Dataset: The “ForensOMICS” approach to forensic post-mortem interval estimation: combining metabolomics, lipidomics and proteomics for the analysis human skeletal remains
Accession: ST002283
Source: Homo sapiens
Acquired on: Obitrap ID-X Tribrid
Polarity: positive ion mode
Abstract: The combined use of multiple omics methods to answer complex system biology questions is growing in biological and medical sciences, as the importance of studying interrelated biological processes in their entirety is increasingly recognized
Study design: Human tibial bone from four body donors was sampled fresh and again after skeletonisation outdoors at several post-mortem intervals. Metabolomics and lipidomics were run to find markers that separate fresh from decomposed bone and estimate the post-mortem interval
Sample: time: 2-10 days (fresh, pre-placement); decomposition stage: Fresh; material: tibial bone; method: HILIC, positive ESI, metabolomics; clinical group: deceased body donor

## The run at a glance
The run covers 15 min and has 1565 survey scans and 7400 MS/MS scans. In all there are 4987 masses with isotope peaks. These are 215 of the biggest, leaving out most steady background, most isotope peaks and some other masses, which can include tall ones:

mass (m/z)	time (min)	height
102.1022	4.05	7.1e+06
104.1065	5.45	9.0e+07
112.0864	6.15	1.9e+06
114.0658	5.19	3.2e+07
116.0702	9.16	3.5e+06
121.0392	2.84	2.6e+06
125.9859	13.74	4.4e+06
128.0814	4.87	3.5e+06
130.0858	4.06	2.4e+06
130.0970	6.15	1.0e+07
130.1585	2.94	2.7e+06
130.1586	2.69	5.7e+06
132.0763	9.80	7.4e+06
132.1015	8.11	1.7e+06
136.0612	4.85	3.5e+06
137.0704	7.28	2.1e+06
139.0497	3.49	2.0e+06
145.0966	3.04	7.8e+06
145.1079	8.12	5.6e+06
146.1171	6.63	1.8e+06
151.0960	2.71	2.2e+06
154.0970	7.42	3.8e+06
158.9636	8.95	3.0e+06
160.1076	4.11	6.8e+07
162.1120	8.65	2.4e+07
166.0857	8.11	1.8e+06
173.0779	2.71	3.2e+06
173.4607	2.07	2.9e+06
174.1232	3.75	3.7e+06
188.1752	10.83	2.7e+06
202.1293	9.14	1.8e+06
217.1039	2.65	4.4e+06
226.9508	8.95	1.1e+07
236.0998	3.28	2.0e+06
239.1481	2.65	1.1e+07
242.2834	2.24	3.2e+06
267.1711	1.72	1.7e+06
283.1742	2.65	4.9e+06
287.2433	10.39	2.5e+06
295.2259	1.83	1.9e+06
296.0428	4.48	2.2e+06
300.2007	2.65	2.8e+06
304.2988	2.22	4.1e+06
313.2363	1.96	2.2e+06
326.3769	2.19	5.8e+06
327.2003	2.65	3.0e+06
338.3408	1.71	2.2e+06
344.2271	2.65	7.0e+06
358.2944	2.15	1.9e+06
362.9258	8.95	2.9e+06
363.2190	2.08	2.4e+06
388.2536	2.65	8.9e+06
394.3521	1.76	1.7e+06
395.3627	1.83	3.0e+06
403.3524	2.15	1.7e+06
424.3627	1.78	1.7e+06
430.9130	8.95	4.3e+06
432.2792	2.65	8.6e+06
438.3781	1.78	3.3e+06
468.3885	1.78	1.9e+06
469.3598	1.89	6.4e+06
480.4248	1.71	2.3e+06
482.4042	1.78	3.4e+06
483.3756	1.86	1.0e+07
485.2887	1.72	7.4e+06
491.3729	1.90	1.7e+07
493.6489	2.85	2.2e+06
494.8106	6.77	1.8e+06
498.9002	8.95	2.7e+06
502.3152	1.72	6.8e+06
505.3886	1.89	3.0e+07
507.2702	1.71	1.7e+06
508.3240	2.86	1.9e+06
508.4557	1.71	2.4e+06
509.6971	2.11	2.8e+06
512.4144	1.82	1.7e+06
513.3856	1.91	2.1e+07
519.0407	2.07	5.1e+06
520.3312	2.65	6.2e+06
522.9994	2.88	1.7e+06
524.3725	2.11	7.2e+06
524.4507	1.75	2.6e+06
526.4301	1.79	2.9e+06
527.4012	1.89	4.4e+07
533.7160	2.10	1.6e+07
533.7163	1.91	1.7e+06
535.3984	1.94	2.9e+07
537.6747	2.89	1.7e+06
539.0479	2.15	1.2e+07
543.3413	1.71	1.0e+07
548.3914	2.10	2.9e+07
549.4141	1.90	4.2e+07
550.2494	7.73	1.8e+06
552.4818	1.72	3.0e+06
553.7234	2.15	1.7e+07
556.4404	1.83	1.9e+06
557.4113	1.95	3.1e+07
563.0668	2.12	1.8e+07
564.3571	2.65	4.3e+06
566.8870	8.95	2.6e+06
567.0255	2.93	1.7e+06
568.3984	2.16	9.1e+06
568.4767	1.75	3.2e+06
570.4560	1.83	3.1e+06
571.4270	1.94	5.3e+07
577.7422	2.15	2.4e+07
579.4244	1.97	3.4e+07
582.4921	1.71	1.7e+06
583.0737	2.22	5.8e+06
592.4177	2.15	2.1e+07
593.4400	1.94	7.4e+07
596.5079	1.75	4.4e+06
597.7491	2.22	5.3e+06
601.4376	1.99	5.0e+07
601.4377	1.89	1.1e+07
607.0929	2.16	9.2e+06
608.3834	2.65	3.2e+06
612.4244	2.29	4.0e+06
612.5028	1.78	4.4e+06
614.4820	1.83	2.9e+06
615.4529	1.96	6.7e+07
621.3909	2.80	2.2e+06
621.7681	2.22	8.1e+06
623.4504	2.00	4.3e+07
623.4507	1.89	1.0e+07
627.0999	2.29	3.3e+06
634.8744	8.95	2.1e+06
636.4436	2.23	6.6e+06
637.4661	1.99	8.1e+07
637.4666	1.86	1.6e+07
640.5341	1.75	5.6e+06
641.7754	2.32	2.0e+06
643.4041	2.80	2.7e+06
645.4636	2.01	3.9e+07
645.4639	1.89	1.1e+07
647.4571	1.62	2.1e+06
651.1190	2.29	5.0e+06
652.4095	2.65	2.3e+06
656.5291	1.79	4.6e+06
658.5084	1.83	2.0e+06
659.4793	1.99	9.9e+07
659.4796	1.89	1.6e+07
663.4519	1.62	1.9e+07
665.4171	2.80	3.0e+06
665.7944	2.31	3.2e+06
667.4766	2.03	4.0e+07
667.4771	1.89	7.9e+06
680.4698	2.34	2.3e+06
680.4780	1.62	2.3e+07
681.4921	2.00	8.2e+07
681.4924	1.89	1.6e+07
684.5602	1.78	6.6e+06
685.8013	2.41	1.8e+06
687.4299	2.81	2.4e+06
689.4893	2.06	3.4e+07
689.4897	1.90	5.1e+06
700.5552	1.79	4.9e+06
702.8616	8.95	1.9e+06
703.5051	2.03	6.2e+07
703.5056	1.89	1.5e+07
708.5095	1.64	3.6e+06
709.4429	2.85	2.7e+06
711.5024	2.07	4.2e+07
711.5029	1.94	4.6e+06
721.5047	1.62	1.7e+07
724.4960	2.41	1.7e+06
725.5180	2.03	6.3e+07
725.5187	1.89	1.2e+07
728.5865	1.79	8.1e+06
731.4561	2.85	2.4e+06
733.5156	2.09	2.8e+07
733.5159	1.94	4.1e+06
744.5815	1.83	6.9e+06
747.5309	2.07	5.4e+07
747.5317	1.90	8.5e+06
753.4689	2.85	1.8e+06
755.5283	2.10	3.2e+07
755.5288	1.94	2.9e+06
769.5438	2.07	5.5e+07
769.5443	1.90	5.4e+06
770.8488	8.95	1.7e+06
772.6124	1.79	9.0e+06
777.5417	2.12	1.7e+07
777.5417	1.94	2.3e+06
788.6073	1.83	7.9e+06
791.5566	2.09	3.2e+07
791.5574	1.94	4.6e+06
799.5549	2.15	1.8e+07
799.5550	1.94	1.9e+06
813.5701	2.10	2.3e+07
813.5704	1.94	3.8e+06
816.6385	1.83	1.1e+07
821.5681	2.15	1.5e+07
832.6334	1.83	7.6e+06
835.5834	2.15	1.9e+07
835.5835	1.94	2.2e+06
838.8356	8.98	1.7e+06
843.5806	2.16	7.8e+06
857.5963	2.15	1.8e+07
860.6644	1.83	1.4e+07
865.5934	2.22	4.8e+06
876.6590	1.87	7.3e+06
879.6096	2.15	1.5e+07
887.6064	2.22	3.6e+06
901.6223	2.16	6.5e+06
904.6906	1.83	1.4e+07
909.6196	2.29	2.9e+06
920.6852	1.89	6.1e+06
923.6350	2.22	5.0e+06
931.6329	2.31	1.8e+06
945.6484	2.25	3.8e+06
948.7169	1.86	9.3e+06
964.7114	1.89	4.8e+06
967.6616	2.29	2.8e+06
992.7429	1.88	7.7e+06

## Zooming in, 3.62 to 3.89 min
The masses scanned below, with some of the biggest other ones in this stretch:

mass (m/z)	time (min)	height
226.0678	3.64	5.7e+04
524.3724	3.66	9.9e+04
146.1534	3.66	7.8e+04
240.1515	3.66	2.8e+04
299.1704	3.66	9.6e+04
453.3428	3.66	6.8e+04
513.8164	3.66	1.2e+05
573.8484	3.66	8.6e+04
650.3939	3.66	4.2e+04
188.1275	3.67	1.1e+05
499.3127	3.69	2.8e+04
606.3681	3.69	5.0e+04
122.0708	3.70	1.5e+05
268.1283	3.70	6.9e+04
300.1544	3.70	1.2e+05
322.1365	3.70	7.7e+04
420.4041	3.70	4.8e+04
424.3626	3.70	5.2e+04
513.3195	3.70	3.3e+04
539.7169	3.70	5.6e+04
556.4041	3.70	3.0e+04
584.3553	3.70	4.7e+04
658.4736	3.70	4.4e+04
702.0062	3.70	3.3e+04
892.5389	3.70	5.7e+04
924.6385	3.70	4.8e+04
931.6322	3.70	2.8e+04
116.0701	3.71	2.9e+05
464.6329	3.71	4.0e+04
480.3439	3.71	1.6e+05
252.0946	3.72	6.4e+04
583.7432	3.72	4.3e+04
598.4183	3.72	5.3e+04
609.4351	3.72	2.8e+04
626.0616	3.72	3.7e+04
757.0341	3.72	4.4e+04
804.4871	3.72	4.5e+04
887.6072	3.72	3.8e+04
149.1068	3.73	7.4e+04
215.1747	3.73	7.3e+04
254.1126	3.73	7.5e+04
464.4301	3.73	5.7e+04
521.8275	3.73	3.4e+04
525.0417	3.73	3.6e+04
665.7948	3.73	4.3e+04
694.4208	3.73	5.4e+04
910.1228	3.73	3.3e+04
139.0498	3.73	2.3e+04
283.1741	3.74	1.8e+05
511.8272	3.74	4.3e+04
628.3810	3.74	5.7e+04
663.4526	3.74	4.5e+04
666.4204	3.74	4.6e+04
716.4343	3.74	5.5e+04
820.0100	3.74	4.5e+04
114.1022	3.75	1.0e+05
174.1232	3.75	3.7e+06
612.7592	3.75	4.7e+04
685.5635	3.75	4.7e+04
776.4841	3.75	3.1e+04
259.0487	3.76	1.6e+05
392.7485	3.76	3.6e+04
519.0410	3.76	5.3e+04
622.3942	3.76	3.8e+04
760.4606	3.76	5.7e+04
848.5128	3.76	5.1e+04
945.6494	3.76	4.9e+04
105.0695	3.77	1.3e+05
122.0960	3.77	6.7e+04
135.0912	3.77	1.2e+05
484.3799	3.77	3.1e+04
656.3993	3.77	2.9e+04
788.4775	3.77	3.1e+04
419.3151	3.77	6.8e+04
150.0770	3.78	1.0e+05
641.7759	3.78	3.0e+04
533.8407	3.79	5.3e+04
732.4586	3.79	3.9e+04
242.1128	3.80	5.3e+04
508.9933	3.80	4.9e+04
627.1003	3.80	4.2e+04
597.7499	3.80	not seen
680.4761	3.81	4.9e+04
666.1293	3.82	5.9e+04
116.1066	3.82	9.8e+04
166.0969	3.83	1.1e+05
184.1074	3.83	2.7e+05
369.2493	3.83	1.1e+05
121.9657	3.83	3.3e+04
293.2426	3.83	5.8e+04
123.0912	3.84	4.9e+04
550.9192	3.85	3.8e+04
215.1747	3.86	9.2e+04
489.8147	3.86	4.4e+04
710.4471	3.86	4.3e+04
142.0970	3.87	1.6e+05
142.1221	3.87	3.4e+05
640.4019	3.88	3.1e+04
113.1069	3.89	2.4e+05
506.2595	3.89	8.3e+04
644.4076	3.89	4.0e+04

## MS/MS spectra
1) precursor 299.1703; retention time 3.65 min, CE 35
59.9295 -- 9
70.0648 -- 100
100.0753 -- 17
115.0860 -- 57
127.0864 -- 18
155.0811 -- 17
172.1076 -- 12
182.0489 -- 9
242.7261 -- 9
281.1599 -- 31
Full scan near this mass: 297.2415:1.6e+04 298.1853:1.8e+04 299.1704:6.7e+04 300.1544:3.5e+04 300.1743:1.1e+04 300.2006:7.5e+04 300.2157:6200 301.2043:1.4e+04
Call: C13H23N4O4+; most likely C13H22N4O4 as [M+H]+. No structure assigned.
Candidates for C13H22N4O4 [M+H]+, with the chance of each: CC(C)C(NC=O)C(=O)NCC(=O)N1CCCC1C(N)=O (in silico) (13%); something else (87%)
Assigned peaks: 70.0648 C4H8N+; 100.0753 C5H10NO+; 115.0860 C5H11N2O+; 127.0864 C6H11N2O+; 155.0811 C7H11N2O2+; 172.1076 C7H14N3O2+; 281.1599 C13H21N4O3+ (loss of H2O)

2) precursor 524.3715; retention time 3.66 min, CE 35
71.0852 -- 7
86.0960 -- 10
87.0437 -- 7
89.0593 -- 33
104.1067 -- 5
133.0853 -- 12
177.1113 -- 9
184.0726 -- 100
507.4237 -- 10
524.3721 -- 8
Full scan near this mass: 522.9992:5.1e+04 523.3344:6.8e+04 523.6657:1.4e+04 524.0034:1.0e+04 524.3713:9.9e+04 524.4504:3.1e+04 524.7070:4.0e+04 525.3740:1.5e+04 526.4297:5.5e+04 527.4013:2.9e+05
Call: Level 3: LPC 18:0 | C26H54NO7P | [M+H]+.
Assigned peaks: 71.0852 C5H11+; 86.0960 C5H12N+; 87.0437 C4H7O2+; 104.1067 C5H14NO+; 184.0726 C5H15NO4P+; 524.3721 C26H55NO7P+ precursor

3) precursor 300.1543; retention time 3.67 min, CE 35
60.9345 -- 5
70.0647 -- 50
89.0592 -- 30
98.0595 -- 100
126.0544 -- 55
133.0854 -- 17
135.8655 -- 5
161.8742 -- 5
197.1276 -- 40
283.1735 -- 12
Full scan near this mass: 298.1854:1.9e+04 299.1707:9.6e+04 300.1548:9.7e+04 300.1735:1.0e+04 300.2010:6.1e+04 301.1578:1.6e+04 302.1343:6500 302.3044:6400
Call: C13H22N3O5+; most likely C13H21N3O5 as [M+H]+. No structure assigned.
Candidates for C13H21N3O5 [M+H]+, with the chance of each: CC(C)C(NC(=O)C1CCCN1C=O)C(=O)NCC(=O)O (in silico) (14%); CC(C)C(NC(=O)CNC(=O)C1CCCN1C=O)C(=O)O (in silico) (7%); something else (79%)
Assigned peaks: 70.0647 C4H8N+; 89.0592 C4H9O2+; 98.0595 C5H8NO+; 126.0544 C6H8NO2+; 133.0854 C6H13O3+; 197.1276 C10H17N2O2+

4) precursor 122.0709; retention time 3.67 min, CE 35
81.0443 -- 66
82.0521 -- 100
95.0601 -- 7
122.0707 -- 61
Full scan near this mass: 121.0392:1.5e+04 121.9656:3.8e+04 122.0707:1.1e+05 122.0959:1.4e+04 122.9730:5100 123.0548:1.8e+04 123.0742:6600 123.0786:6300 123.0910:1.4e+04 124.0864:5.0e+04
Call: Ion formula C6H8N3+; adduct and structure open.
Assigned peaks: 81.0443 C4H5N2+ (loss of C2H3N); 95.0601 C5H7N2+ (loss of HCN); 122.0707 C6H8N3+ precursor

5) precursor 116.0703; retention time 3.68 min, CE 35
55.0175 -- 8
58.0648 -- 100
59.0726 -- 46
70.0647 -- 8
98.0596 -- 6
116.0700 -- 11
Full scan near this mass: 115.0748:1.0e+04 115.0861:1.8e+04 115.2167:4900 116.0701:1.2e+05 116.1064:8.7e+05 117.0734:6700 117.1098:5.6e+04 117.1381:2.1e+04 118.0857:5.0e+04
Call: Ion formula C5H10NO2+; adduct and structure open.
Candidates for C5H10NO2 [M]+, with the chance of each: C[N+](C)(C)C(=O)C=O (in silico) (9%); C[N+](C)(C)C1OC1=O (in silico) (3%); something else (88%)
Assigned peaks: 55.0175 C3H3O+ (loss of C2H7NO); 58.0648 C3H8N+ (loss of C2H2O2); 70.0647 C4H8N+ (loss of CH2O2); 98.0596 C5H8NO+ (loss of H2O); 116.0700 C5H10NO2+ precursor

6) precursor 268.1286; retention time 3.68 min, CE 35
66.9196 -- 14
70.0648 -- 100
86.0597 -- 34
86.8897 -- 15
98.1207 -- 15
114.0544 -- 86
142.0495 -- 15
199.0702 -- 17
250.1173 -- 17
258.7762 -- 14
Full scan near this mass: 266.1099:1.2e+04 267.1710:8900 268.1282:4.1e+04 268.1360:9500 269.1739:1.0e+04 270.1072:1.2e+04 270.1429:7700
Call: C12H18N3O4+; most likely C12H17N3O4 as [M+H]+. No structure assigned.
Assigned peaks: 70.0648 C4H8N+; 86.0597 C4H8NO+; 114.0544 C5H8NO2+; 142.0495 C6H8NO3+; 199.0702 C8H11N2O4+ (loss of C4H7N); 250.1173 C12H16N3O3+ (loss of H2O)

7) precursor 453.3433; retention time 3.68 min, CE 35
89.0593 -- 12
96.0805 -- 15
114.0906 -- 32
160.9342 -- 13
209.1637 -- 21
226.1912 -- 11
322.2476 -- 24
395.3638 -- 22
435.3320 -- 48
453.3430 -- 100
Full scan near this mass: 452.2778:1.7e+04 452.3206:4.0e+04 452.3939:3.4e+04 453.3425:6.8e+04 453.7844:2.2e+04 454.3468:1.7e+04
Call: Ion formula C24H45N4O4+; adduct and structure open.
Assigned peaks: 96.0805 C6H10N+; 114.0906 C6H12NO+; 209.1637 C12H21N2O+; 322.2476 C18H32N3O2+; 435.3320 C24H43N4O3+ (loss of H2O); 453.3430 C24H45N4O4+ precursor

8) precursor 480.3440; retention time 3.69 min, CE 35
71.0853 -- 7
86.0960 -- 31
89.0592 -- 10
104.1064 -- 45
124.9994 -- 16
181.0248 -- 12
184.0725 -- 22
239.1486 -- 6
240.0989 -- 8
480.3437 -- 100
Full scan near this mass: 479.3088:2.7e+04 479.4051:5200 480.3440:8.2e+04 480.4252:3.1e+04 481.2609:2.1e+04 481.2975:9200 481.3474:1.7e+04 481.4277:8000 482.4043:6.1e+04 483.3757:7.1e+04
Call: C24H51NO6P+; most likely C24H50NO6P as [M+H]+. No structure assigned. Likely class: Glycerophospholipids. A better scan would help confirm this.
Assigned peaks: 71.0853 C5H11+; 86.0960 C5H12N+; 104.1064 C5H14NO+; 124.9994 C2H6O4P+; 181.0248 C5H10O5P+; 184.0725 C5H15NO4P+; 240.0989 C8H19NO5P+; 480.3437 C24H51NO6P+ precursor

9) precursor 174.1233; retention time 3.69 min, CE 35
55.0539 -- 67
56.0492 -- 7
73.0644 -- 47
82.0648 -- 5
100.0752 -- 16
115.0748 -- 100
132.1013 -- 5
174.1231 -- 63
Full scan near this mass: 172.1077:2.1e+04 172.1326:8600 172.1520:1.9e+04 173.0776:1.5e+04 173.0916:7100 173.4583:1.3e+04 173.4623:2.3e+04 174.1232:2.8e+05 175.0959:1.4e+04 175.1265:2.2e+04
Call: C7H16N3O2+; most likely C7H15N3O2 as [M+H]+. No structure assigned.
Assigned peaks: 55.0539 C4H7+; 56.0492 C3H6N+; 73.0644 C4H9O+; 82.0648 C5H8N+ (loss of C2H8N2O2); 100.0752 C5H10NO+ (loss of C2H6N2O); 115.0748 C6H11O2+ (loss of CH5N3); 132.1013 C6H14NO2+ (loss of CH2N2); 174.1231 C7H16N3O2+ precursor

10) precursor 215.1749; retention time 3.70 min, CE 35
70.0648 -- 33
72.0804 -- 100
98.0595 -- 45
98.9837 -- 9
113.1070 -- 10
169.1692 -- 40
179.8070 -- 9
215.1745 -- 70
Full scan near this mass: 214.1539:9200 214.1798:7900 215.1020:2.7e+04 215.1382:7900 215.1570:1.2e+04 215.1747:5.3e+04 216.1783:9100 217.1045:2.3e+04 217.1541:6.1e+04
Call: C11H23N2O2+; most likely C11H22N2O2 as [M+H]+. No structure assigned.
Candidates for C11H22N2O2 [M+H]+, with the chance of each: 4-methyl-2-(piperidin-1-ylamino)pentanoic acid, CC(C)CC(NN1CCCCC1)C(=O)O (19%); CC(C)CC(C=O)NC(=O)C(N)C(C)C (4%); 3-methyl-2-[(1-methylpiperidin-4-yl)amino]butanoic acid, CC(C)C(NC1CCN(C)CC1)C(=O)O (3%); something else (74%)
Assigned peaks: 70.0648 C4H8N+; 72.0804 C4H10N+; 98.0595 C5H8NO+; 113.1070 C6H13N2+; 169.1692 C10H21N2+ (loss of CH2O2); 215.1745 C11H23N2O2+ precursor

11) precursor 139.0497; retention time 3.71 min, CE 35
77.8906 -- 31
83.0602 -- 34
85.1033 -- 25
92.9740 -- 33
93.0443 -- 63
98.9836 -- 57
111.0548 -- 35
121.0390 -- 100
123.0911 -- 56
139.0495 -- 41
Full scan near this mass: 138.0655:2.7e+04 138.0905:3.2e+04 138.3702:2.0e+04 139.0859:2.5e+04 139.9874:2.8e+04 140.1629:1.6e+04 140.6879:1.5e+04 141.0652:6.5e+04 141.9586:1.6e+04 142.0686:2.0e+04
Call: C6H7N2O2+; most likely C6H6N2O2 as [M+H]+. No structure assigned.
Candidates for C6H6N2O2 [M+H]+, with the chance of each: Urocanic acid, O=C(O)C=Cc1cnc[nH]1 (18%); 2-aminonicotinic acid, Nc1ncccc1C(=O)O (4%); something else (78%)
Assigned peaks: 83.0602 C4H7N2+ (loss of C2O2); 93.0443 C5H5N2+ (loss of CH2O2); 111.0548 C5H7N2O+ (loss of CO); 121.0390 C6H5N2O+ (loss of H2O); 139.0495 C6H7N2O2+ precursor

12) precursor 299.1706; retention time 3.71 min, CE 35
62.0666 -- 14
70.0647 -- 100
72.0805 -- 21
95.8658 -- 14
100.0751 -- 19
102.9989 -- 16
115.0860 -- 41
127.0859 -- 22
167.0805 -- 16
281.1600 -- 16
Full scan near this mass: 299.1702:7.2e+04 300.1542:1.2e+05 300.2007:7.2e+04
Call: C13H23N4O4+; most likely C13H22N4O4 as [M+H]+. No structure assigned.
Candidates for C13H22N4O4 [M+H]+, with the chance of each: CC(C)C(NC=O)C(=O)NCC(=O)N1CCCC1C(N)=O (in silico) (13%); something else (87%)
Assigned peaks: 70.0647 C4H8N+; 72.0805 C4H10N+; 100.0751 C5H10NO+; 115.0860 C5H11N2O+; 127.0859 C6H11N2O+; 167.0805 C8H11N2O2+; 281.1600 C13H21N4O3+ (loss of H2O)

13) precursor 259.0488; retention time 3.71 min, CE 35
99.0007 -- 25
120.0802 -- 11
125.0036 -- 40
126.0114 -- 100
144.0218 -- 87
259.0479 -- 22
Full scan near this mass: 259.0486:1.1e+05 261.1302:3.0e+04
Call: C8H11N4O4S+; most likely C8H10N4O4S as [M+H]+. No structure assigned.
Candidates for C8H10N4O4S [M+H]+, with the chance of each: CON=C(C(=O)NCC(=O)O)c1csc(N)n1 (in silico) (6%); CC(NC(=O)C(=NO)c1csc(N)n1)C(=O)O (in silico) (5%); something else (89%)
Assigned peaks: 99.0007 C3H3N2S+; 125.0036 C4H3N3S+•; 126.0114 C4H4N3S+; 144.0218 C4H6N3OS+; 259.0479 C8H11N4O4S+ precursor

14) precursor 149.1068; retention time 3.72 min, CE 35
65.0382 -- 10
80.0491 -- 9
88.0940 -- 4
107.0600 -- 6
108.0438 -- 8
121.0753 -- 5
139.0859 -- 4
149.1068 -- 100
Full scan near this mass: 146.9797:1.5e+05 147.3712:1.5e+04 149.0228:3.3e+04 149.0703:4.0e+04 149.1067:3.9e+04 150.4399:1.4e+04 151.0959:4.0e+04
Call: Ion formula C9H13N2+; adduct and structure open.
Assigned peaks: 65.0382 C5H5+ (loss of C4H8N2); 80.0491 C5H6N+ (loss of C4H7N); 107.0600 C6H7N2+ (loss of C3H6); 121.0753 C7H9N2+ (loss of C2H4); 149.1068 C9H13N2+ precursor

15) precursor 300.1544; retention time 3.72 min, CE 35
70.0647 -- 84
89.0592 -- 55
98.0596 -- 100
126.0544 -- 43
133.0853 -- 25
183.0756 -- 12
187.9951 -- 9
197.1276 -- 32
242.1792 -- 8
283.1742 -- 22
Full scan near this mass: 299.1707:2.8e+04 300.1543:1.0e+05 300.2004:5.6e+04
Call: C13H22N3O5+; most likely C13H21N3O5 as [M+H]+. No structure assigned.
Candidates for C13H21N3O5 [M+H]+, with the chance of each: CC(C)C(NC(=O)C1CCCN1C=O)C(=O)NCC(=O)O (in silico) (14%); CC(C)C(NC(=O)CNC(=O)C1CCCN1C=O)C(=O)O (in silico) (7%); something else (79%)
Assigned peaks: 70.0647 C4H8N+; 89.0592 C4H9O2+; 98.0596 C5H8NO+; 126.0544 C6H8NO2+; 133.0853 C6H13O3+; 183.0756 C8H11N2O3+; 197.1276 C10H17N2O2+

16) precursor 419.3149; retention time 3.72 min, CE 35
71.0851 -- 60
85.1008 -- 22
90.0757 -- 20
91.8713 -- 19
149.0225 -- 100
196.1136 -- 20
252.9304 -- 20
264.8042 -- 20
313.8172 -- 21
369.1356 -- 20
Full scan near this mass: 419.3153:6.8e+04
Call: C26H43O4+; most likely C26H42O4 as [M+H]+. No structure assigned. Likely class: Benzene and substituted derivatives.
Assigned peaks: 71.0851 C5H11+; 85.1008 C6H13+; 149.0225 C8H5O3+

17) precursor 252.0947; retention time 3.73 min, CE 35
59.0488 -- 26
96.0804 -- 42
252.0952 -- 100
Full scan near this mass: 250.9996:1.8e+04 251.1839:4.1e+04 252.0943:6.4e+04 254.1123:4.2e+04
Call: Ion formula C9H15N3NaO4+; adduct and structure open. Another ion of the same compound would help confirm this.
Assigned peaks: 59.0488 C3H7O+; 96.0804 C6H10N+; 252.0952 C9H15N3NaO4+ precursor

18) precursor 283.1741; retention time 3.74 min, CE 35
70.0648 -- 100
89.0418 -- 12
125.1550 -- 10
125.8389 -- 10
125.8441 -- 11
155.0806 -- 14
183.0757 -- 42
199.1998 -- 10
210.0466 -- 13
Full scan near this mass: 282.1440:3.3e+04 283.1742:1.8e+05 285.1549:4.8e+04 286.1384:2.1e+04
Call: No confident formula. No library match.

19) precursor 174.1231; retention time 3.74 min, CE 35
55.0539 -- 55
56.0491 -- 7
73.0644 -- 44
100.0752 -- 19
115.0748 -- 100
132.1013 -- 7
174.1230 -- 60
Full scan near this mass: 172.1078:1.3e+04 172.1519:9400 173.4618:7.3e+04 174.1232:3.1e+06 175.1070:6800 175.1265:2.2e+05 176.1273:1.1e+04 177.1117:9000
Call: C7H16N3O2+; most likely C7H15N3O2 as [M+H]+. No structure assigned.
Assigned peaks: 55.0539 C4H7+; 56.0491 C3H6N+; 73.0644 C4H9O+; 100.0752 C5H10NO+ (loss of C2H6N2O); 115.0748 C6H11O2+ (loss of CH5N3); 132.1013 C6H14NO2+ (loss of CH2N2); 174.1230 C7H16N3O2+ precursor

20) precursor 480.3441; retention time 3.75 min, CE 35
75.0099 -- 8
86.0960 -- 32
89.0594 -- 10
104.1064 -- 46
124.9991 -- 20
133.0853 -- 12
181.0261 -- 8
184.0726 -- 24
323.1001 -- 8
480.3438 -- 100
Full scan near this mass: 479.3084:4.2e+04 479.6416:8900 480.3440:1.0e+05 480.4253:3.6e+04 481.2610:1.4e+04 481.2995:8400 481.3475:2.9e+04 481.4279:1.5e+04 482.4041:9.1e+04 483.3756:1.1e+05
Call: C24H51NO6P+; most likely C24H50NO6P as [M+H]+. No structure assigned.
Assigned peaks: 86.0960 C5H12N+; 104.1064 C5H14NO+; 124.9991 C2H6O4P+; 181.0261 C5H10O5P+; 184.0726 C5H15NO4P+; 480.3438 C24H51NO6P+ precursor

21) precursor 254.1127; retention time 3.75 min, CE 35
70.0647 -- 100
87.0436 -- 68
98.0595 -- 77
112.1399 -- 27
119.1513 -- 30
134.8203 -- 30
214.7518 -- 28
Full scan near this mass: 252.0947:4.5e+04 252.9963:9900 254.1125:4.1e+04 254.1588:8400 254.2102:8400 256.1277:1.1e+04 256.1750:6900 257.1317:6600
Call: Ion formula C11H16N3O4+; adduct and structure open.
Assigned peaks: 70.0647 C4H8N+; 87.0436 C4H7O2+; 98.0595 C5H8NO+

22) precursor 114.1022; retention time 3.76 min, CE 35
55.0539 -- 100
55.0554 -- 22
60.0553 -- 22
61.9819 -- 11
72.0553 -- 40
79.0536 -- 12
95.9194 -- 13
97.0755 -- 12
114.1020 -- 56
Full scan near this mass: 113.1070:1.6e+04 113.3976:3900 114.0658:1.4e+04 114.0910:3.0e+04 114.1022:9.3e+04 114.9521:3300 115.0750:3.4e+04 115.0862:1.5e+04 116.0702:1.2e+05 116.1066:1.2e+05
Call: C5H12N3+; most likely C5H11N3 as [M+H]+. No structure assigned. Likely class: Organonitrogen compounds.
Candidates for C5H11N3 [M+H]+, with the chance of each: 2-but-3-enylguanidine, C=CCCN=C(N)N (34%); 2-(cyclopropylmethyl)guanidine, NC(N)=NCC1CC1 (5%); something else (61%)
Assigned peaks: 55.0539 C4H7+ (loss of CH5N3); 97.0755 C5H9N2+ (loss of NH3); 114.1020 C5H12N3+ precursor

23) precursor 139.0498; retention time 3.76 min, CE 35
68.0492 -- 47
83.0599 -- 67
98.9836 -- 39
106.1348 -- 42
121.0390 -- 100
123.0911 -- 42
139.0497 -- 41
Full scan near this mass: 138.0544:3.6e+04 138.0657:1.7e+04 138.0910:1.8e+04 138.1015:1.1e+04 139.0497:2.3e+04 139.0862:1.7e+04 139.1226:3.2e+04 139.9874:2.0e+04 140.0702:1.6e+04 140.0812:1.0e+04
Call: C6H7N2O2+; most likely C6H6N2O2 as [M+H]+. No structure assigned.
Candidates for C6H6N2O2 [M+H]+, with the chance of each: Urocanic acid, O=C(O)C=Cc1cnc[nH]1 (22%); 2-aminonicotinic acid, Nc1ncccc1C(=O)O (8%); something else (70%)
Assigned peaks: 68.0492 C4H6N+ (loss of C2HNO2); 83.0599 C4H7N2+ (loss of C2O2); 121.0390 C6H5N2O+ (loss of H2O); 139.0497 C6H7N2O2+ precursor

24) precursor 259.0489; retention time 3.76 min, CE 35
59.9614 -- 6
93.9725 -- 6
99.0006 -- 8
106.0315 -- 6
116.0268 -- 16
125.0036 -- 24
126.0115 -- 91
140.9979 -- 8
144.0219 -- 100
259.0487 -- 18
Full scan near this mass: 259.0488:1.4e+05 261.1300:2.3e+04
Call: C8H11N4O4S+; most likely C8H10N4O4S as [M+H]+. No structure assigned.
Candidates for C8H10N4O4S [M+H]+, with the chance of each: CON=C(C(=O)NCC(=O)O)c1csc(N)n1 (in silico) (20%); Nc1nc(C(C=O)=NOCC(N)C(=O)O)cs1 (4%); something else (76%)
Assigned peaks: 99.0006 C3H3N2S+; 106.0315 C3H8NOS+; 116.0268 C3H6N3S+; 125.0036 C4H3N3S+•; 126.0115 C4H4N3S+; 144.0219 C4H6N3OS+; 259.0487 C8H11N4O4S+ precursor

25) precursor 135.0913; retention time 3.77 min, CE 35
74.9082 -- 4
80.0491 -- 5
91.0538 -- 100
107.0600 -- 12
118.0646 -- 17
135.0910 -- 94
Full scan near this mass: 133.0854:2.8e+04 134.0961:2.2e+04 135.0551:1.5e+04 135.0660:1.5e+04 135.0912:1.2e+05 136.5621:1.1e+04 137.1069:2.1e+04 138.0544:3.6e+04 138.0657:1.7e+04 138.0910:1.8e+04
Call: Ion formula C8H11N2+; adduct and structure open.
Assigned peaks: 80.0491 C5H6N+ (loss of C3H5N); 91.0538 C7H7+ (loss of CH4N2); 107.0600 C6H7N2+ (loss of C2H4); 118.0646 C8H8N+ (loss of NH3); 135.0910 C8H11N2+ precursor

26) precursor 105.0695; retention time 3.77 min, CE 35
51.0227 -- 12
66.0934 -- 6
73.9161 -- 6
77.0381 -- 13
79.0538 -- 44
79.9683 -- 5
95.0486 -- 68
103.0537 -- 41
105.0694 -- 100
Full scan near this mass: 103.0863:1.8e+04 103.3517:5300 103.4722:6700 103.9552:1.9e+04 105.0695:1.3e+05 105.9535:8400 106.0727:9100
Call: Ion formula C8H9+; adduct and structure open.

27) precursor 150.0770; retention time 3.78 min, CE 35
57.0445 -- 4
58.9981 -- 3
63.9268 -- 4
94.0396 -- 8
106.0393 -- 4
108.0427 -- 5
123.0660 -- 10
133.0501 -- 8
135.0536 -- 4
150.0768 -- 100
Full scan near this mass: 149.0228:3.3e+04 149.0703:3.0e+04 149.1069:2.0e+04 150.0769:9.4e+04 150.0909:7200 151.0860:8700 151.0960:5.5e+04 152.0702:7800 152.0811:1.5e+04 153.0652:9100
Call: C6H8N5+; most likely C6H7N5 as [M+H]+. No structure assigned.
Candidates for C6H7N5 [M+H]+, with the chance of each: CNc1ncnc2nc[nH]c12 (20%); something else (80%)
Assigned peaks: 57.0445 C2H5N2+ (loss of C4H3N3); 94.0396 C4H4N3+ (loss of C2H4N2); 106.0393 C5H4N3+ (loss of CH4N2); 108.0427 C4H4N4+•; 123.0660 C5H7N4+ (loss of HCN); 133.0501 C6H5N4+ (loss of NH3); 135.0536 C5H5N5+•; 150.0768 C6H8N5+ precursor

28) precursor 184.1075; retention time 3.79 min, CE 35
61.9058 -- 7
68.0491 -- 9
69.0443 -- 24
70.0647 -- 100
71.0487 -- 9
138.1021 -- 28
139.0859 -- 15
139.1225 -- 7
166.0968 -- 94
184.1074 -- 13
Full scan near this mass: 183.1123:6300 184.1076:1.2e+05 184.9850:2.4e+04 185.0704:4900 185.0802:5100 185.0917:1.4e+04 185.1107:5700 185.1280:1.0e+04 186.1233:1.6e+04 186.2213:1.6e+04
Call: Ion formula C8H14N3O2+; adduct and structure open.
Assigned peaks: 68.0491 C4H6N+; 69.0443 C3H5N2+; 70.0647 C4H8N+; 71.0487 C4H7O+; 138.1021 C7H12N3+ (loss of CH2O2); 139.0859 C7H11N2O+ (loss of CH3NO); 166.0968 C8H12N3O+ (loss of H2O); 184.1074 C8H14N3O2+ precursor

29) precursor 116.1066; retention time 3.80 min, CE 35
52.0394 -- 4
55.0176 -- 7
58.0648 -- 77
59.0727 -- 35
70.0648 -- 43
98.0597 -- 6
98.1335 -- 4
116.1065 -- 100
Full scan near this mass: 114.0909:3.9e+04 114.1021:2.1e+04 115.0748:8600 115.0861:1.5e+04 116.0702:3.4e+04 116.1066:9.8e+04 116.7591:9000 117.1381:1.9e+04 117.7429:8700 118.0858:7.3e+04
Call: Ion formula C6H14NO+; adduct and structure open.
Candidates for C6H14NO [M]+, with the chance of each: Acetonyltrimethylammonium, CC(=O)C[N+](C)(C)C (36%); 2-methoxyethenyl(trimethyl)azanium, COC=C[N+](C)(C)C (4%); trimethyl(prop-2-enoxy)azanium, C=CCO[N+](C)(C)C (3%); something else (57%)
Assigned peaks: 55.0176 C3H3O+; 58.0648 C3H8N+ (loss of C3H6O); 70.0648 C4H8N+ (loss of C2H6O); 116.1065 C6H14NO+ precursor

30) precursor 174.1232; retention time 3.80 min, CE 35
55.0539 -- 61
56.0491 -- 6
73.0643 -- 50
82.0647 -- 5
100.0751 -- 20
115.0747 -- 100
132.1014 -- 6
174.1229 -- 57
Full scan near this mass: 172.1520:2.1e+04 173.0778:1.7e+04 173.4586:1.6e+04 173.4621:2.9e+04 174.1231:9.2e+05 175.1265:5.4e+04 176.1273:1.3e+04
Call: C7H16N3O2+; most likely C7H15N3O2 as [M+H]+. No structure assigned.
Assigned peaks: 55.0539 C4H7+; 56.0491 C3H6N+; 73.0643 C4H9O+; 82.0647 C5H8N+ (loss of C2H8N2O2); 100.0751 C5H10NO+ (loss of C2H6N2O); 115.0747 C6H11O2+ (loss of CH5N3); 132.1014 C6H14NO2+ (loss of CH2N2); 174.1229 C7H16N3O2+ precursor

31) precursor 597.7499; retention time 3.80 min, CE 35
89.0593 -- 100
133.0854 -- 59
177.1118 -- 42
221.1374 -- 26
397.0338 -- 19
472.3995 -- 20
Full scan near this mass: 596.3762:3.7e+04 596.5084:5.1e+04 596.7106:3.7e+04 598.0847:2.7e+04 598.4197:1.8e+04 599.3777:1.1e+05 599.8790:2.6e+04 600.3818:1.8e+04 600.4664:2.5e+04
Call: No confident formula. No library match.

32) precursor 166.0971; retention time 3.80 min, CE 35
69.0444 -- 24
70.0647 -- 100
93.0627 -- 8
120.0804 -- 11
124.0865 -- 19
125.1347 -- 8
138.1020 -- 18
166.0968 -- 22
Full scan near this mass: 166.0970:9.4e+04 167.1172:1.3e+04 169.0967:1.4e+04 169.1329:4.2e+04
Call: Comes out with scan 28, which has this ion among its fragments, so it may be a piece formed before the scan. From this scan alone: Ion formula C8H12N3O+; adduct and structure open.
Assigned peaks: 69.0444 C3H5N2+ (loss of C5H7NO); 70.0647 C4H8N+ (loss of C4H4N2O); 124.0865 C6H10N3+ (loss of C2H2O); 138.1020 C7H12N3+ (loss of CO); 166.0968 C8H12N3O+ precursor

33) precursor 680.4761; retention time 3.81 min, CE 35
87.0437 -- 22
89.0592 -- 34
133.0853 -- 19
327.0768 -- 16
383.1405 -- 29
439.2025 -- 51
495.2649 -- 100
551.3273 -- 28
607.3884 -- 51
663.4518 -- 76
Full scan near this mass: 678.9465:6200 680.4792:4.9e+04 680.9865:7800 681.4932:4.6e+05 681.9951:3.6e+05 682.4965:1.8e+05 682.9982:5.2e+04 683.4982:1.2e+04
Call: C42H67NO4P+; most likely C42H63O4P as [M+NH4]+. No structure assigned.
Assigned peaks: 327.0768 C18H16O4P+; 439.2025 C26H32O4P+; 495.2649 C30H40O4P+; 551.3273 C34H48O4P+; 607.3884 C38H56O4P+ (loss of C4H11N); 663.4518 C42H64O4P+ (loss of NH3)

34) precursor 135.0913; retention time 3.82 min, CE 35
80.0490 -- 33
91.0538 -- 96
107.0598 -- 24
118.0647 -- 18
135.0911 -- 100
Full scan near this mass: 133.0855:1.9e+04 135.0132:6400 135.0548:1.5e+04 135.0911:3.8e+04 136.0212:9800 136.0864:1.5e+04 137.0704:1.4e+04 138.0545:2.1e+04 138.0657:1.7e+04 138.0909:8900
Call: C8H11N2+; most likely C8H10N2 as [M+H]+. No structure assigned.
Candidates for C8H10N2 [M+H]+, with the chance of each: Benzeneethanimidamide, N=C(N)Cc1ccccc1 (46%); something else (54%)
Assigned peaks: 80.0490 C5H6N+ (loss of C3H5N); 91.0538 C7H7+ (loss of CH4N2); 107.0598 C6H7N2+ (loss of C2H4); 118.0647 C8H8N+ (loss of NH3); 135.0911 C8H11N2+ precursor

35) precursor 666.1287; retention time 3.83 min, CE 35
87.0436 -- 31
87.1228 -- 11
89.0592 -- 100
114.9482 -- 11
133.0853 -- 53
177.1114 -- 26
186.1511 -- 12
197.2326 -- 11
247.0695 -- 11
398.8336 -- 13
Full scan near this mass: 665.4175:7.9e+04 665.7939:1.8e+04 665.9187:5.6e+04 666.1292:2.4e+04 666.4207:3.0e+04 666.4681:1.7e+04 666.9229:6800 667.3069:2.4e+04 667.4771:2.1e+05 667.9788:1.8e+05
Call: No confident formula. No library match. The spectrum may be mixed.

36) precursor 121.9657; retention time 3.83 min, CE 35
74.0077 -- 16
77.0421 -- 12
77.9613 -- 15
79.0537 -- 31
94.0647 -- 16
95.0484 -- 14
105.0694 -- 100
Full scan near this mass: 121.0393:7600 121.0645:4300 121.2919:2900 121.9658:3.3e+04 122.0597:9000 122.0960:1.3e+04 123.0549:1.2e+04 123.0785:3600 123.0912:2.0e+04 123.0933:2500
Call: No confident formula. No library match.

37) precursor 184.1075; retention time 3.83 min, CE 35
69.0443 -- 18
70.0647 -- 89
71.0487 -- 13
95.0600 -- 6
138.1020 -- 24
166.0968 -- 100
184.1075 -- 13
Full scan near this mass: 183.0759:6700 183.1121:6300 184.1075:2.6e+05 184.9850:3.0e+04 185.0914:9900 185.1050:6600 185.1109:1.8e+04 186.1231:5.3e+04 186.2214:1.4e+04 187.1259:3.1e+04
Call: Ion formula C8H14N3O2+; adduct and structure open.
Assigned peaks: 69.0443 C3H5N2+; 70.0647 C4H8N+; 71.0487 C4H7O+; 95.0600 C5H7N2+ (loss of C3H7NO2); 138.1020 C7H12N3+ (loss of CH2O2); 166.0968 C8H12N3O+ (loss of H2O); 184.1075 C8H14N3O2+ precursor

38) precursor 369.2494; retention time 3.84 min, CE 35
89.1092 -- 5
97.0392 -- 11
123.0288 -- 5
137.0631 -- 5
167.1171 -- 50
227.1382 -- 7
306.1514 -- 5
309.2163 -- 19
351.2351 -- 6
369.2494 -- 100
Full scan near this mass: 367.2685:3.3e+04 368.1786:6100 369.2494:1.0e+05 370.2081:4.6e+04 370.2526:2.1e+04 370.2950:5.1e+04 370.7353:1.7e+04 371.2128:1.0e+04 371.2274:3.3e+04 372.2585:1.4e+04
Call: Candidate ion formulas, none certain: C16H38N2O5P+, score 0.21. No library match.

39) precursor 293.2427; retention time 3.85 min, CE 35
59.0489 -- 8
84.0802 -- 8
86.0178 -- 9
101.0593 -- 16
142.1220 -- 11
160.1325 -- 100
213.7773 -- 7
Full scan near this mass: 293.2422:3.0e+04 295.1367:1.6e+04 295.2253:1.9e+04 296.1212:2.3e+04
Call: Edetol, CC(O)CN(CCN(CC(C)O)CC(C)O)CC(C)O; C14H32N2O4, [M+H]+. No standard was run. Likely class: Organonitrogen compounds.
Candidates for C14H32N2O4 [M+H]+, with the chance of each: Edetol, CC(O)CN(CCN(CC(C)O)CC(C)O)CC(C)O (93%); something else (7%)
Assigned peaks: 59.0489 C3H7O+; 84.0802 C5H10N+; 101.0593 C5H9O2+; 142.1220 C8H16NO+; 160.1325 C8H18NO2+ (*CCN(CC(C)O)CC(C)O)

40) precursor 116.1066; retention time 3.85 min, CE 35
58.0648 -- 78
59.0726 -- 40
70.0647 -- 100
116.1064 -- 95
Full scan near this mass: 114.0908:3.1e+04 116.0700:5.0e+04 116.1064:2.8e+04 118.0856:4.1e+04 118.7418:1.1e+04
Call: Ion formula C6H14NO+; adduct and structure open.
Candidates for C6H14NO [M]+, with the chance of each: Acetonyltrimethylammonium, CC(=O)C[N+](C)(C)C (34%); something else (66%)
Assigned peaks: 58.0648 C3H8N+ (loss of C3H6O); 70.0647 C4H8N+ (loss of C2H6O); 116.1064 C6H14NO+ precursor

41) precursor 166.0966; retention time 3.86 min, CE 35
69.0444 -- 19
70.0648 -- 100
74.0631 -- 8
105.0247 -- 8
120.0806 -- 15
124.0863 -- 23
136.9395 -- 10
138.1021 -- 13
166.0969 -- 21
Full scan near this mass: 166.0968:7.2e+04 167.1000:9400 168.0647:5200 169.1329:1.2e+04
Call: Elutes with scan 28, which has this ion among its fragments, so it may be a piece formed before the scan. From this scan alone: Ion formula C8H12N3O+; adduct and structure open.
Assigned peaks: 69.0444 C3H5N2+ (loss of C5H7NO); 70.0648 C4H8N+ (loss of C4H4N2O); 124.0863 C6H10N3+ (loss of C2H2O); 138.1021 C7H12N3+ (loss of CO); 166.0969 C8H12N3O+ precursor

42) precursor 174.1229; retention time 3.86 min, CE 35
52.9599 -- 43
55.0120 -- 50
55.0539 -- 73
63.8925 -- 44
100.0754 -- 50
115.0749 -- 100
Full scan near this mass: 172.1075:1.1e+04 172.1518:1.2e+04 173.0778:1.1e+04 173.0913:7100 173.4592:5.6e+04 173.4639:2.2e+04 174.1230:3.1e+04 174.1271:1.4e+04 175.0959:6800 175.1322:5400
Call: Ion formula C7H16N3O2+; adduct and structure open.
Candidates for C7H15N3O2 [M+H]+, with the chance of each: methyl 5-(diaminomethylideneamino)pentanoate, COC(=O)CCCCN=C(N)N (in silico) (18%); something else (82%)
Assigned peaks: 55.0539 C4H7+; 100.0754 C5H10NO+ (loss of C2H6N2O); 115.0749 C6H11O2+ (loss of CH5N3)

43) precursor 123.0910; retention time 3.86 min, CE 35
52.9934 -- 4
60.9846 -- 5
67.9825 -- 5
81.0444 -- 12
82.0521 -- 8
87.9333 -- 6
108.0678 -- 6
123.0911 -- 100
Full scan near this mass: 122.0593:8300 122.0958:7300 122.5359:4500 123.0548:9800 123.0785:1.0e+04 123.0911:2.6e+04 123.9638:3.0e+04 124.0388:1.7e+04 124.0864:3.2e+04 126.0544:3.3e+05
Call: C7H11N2+; most likely C7H10N2 as [M+H]+. No structure assigned.
Candidates for C7H10N2 [M+H]+, with the chance of each: 2-Isopropylpyrazine, CC(C)c1cnccn1 (19%); 2-Propylpyrazine, CCCc1cnccn1 (5%); something else (76%)
Assigned peaks: 81.0444 C4H5N2+ (loss of C3H6); 108.0678 C6H8N2+•; 123.0911 C7H11N2+ precursor

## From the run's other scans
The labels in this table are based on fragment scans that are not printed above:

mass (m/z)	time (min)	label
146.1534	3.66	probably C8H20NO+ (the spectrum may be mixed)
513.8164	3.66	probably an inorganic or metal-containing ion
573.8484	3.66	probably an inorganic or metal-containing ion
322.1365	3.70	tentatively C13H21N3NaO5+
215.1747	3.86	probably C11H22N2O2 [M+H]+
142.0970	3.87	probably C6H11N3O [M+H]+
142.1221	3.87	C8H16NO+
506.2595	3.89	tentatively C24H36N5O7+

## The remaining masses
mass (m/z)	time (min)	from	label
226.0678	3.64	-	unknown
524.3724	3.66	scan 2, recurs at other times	LPC 18:0, C26H54NO7P [M+H]+ (perhaps background, or a peak's tail)
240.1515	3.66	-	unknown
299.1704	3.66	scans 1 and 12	probably C13H22N4O4 [M+H]+
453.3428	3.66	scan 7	C24H45N4O4+
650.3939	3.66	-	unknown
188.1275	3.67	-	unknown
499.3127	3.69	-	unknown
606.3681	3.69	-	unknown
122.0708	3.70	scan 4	C6H8N3+
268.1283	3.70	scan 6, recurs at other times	probably C12H17N3O4 [M+H]+ (perhaps background, or a peak's tail)
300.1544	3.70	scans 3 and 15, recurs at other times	probably C13H21N3O5 [M+H]+ (perhaps background, or a peak's tail)
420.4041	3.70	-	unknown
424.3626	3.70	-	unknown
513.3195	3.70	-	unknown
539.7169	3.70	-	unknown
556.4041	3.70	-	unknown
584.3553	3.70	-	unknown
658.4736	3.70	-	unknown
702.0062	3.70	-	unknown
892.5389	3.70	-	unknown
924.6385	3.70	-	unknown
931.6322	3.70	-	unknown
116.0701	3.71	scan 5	C5H10NO2+
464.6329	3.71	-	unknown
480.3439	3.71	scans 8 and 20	probably C24H50NO6P [M+H]+
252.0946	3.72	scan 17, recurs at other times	probably C9H15N3NaO4+ (perhaps background, or a peak's tail)
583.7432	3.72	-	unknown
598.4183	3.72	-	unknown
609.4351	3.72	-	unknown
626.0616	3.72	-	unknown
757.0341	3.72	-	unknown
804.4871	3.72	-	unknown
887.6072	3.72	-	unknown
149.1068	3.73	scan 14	C9H13N2+
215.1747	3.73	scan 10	probably C11H22N2O2 [M+H]+
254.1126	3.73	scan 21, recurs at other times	C11H16N3O4+ (perhaps background, or a peak's tail)
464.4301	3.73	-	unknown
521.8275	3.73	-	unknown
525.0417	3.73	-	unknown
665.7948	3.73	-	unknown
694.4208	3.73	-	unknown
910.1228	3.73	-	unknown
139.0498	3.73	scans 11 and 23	probably C6H6N2O2 [M+H]+
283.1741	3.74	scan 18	unknown
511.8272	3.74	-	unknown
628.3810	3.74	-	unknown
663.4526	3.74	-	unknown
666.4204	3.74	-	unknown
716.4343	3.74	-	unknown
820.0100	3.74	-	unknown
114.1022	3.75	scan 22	probably C5H11N3 [M+H]+
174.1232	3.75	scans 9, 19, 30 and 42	probably C7H15N3O2 [M+H]+
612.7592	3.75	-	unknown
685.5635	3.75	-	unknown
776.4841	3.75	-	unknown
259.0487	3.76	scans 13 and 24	probably C8H10N4O4S [M+H]+
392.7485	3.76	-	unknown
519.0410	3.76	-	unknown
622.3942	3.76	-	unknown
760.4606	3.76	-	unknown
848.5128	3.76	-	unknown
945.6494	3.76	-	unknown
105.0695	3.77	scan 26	probably C8H9+
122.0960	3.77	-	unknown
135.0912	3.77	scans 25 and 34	probably C8H10N2 [M+H]+
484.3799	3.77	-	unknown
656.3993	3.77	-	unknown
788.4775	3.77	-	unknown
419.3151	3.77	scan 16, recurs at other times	probably C26H42O4 [M+H]+ (perhaps background, or a peak's tail)
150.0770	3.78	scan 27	probably C6H7N5 [M+H]+
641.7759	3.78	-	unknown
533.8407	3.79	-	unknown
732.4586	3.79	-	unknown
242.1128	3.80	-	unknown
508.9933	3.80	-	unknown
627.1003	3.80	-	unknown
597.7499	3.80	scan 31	unknown
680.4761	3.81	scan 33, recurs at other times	probably C42H63O4P [M+NH4]+ (perhaps background, or a peak's tail)
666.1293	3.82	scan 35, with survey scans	probably an isotope peak of 665.7948
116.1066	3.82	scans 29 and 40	C6H14NO+
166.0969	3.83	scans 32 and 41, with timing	C8H12N3O+, probably an in-source fragment of the molecule that gives 184.1074 (C8H14N3O2+)
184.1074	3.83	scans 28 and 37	C8H14N3O2+
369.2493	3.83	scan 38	unknown
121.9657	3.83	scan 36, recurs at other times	unknown (perhaps background, or a peak's tail)
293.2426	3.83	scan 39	Edetol, C14H32N2O4 [M+H]+, usually a lab contaminant
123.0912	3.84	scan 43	probably C7H10N2 [M+H]+
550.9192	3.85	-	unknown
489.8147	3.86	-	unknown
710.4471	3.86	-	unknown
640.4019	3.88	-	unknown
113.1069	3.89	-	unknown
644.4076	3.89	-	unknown